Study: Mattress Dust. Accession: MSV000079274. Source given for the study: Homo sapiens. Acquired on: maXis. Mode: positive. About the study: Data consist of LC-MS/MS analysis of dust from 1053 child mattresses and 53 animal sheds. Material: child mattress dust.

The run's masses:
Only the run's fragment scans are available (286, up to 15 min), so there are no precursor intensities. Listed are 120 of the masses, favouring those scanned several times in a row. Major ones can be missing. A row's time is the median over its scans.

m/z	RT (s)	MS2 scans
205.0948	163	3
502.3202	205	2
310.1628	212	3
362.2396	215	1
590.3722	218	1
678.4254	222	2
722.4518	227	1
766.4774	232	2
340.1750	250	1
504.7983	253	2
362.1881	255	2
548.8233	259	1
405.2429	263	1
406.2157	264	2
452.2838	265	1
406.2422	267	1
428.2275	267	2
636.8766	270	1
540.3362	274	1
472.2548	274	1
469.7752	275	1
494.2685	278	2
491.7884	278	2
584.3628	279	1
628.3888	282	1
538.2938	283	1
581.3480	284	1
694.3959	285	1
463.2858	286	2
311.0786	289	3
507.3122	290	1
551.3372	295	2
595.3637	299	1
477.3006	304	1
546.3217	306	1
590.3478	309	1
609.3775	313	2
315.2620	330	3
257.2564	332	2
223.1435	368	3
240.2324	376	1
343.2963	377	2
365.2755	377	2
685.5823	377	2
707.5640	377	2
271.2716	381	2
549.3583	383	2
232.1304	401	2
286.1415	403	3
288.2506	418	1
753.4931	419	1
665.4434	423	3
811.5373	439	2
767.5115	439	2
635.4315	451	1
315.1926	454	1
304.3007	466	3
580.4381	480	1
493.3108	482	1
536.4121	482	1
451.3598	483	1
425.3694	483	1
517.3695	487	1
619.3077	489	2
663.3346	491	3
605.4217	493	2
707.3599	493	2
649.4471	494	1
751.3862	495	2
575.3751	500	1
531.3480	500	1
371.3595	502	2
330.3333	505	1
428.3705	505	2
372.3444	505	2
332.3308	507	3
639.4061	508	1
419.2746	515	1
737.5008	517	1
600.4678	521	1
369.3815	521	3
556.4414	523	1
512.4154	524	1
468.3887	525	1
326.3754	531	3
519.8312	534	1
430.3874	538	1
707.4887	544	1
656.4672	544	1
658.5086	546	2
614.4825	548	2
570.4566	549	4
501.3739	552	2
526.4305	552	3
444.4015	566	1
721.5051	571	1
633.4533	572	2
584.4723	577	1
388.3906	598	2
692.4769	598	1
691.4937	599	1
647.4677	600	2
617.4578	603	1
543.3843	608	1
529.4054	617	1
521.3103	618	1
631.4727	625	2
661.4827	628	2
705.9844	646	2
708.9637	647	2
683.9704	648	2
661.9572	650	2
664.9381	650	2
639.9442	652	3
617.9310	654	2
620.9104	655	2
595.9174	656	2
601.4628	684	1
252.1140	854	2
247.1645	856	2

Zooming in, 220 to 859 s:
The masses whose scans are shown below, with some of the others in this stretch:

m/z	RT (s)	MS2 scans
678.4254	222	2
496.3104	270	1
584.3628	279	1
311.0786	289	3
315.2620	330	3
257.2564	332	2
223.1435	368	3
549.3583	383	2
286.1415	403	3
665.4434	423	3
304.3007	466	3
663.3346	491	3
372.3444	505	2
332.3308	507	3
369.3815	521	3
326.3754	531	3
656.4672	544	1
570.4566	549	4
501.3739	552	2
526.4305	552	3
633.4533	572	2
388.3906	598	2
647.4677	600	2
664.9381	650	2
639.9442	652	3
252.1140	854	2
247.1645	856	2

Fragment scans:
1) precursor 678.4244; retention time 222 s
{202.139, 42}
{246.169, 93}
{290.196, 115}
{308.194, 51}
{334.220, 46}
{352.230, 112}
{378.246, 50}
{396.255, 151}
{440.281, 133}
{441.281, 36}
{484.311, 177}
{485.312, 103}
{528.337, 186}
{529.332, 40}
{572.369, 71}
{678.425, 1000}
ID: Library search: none. Ranked ion formulas (unconfirmed): C34H64NO10S+, score 0.09.

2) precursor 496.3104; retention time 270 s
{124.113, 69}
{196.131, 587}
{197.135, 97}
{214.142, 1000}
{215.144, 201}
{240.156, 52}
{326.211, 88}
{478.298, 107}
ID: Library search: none. Ranked ion formulas (unconfirmed): C27H46NO5S+, score 0.59. If C27H46NO5S+: assigned product ions: 478.298 C27H44NO4S+, 326.211 C18H32NO2S+, 214.142 C11H20NO3+, 196.131 C11H18NO2+, 124.113 C8H14N+. Losses from the precursor: H2O to 478.298.

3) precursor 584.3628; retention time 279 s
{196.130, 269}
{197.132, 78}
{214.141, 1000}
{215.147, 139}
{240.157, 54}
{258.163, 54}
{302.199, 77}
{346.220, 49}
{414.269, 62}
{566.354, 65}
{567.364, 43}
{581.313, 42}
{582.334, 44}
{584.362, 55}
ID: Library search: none. Ranked ion formulas (unconfirmed): C31H54NO7S+, score 0.44.

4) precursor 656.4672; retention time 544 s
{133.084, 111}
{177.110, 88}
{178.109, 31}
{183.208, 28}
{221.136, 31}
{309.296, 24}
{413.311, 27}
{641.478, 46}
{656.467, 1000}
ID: Best ion formula, uncertain: C33H62N5O8+. Another ion of the same compound would help confirm this.
Peak formulas, by exact mass: 413.311 C21H41N4O4+ | 178.109 C8H12N5+

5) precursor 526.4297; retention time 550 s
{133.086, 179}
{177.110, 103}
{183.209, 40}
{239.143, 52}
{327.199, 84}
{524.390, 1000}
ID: C27H60NO8+; most likely C27H56O8 as [M+NH4]+. No structure assigned. Some main peaks are unassigned, so the spectrum may be mixed.

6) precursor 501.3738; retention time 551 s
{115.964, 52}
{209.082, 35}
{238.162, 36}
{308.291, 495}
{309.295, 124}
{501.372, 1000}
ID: Best ion formula, uncertain: C26H54NaO7+. Another ion of the same compound would help confirm this.

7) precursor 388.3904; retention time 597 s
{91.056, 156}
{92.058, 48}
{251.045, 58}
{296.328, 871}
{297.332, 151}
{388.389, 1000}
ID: [M]+ of C27H50N: N-Benzyldimethylstearyl ammonium, CCCCCCCCCCCCCCCCCC[N+](C)(C)Cc1ccccc1, or an isomer much like it. Likely class: Benzene and substituted derivatives. This scan alone may not settle the call.
Peak formulas, by exact mass: 388.389 C27H50N+ precursor | 296.328 C20H42N+ (loss of C7H8)

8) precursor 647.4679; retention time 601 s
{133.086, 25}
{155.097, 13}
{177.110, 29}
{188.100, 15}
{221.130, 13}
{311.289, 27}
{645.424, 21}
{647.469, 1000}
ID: Best ion formula, uncertain: C33H68NaO10+. This scan alone may not settle the call.

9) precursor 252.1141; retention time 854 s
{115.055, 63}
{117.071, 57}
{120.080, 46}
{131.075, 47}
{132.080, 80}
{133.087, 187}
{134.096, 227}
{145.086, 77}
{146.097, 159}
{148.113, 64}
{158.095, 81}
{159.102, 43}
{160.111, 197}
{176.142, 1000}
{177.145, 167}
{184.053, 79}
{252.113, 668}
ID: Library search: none. Ranked ion formulas (unconfirmed): C14H19ClNO+, score 0.25.

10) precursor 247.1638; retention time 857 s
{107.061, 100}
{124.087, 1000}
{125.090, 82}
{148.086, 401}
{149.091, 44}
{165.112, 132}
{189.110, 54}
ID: Best ion formula, uncertain: C12H19N6+.
Peak formulas, by exact mass: 165.112 C8H13N4+ (loss of C4H6N2) | 148.086 C8H10N3+ (loss of C4H9N3) | 124.087 C6H10N3+ (loss of C6H9N3) | 107.061 C6H7N2+ (loss of C6H12N4)

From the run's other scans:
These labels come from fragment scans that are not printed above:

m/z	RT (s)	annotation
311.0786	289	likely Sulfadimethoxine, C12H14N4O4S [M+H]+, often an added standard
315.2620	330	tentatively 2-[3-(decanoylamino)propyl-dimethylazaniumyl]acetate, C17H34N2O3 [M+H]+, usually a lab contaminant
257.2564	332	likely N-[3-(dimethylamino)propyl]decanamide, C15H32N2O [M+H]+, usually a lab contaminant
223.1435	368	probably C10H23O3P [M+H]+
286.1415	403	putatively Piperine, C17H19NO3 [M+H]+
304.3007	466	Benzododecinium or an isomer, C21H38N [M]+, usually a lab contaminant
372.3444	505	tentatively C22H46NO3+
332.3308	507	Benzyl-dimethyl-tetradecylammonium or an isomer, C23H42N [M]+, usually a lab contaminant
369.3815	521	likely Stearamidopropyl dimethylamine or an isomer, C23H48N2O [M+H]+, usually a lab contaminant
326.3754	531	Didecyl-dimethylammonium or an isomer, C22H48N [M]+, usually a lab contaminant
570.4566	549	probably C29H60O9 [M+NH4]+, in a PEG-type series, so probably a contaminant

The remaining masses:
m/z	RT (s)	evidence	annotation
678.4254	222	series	probably a PEG-type polymer or detergent, in a series with steps of C2H4O
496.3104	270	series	probably a PEG-type polymer or detergent, in a series with steps of C2H4O
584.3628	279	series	probably a PEG-type polymer or detergent, in a series with steps of C2H4O
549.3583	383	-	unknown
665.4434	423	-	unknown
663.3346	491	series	probably a PEG-type polymer or detergent, in a series with steps of C2H4O
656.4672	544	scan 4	tentatively C33H62N5O8+
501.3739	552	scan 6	tentatively C26H54NaO7+
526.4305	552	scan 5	probably C27H56O8 [M+NH4]+ (the spectrum may be mixed), in a PEG-type series, so probably a contaminant
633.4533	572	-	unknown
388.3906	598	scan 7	likely N-Benzyldimethylstearyl ammonium or an isomer, C27H50N [M]+, usually a lab contaminant
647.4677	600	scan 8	tentatively C33H68NaO10+
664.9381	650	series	probably a PEG-type polymer or detergent, in a series with steps of C2H4O
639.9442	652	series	probably a PEG-type polymer or detergent, in a series with steps of C2H4O
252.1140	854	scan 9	unknown
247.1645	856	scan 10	tentatively C12H19N6+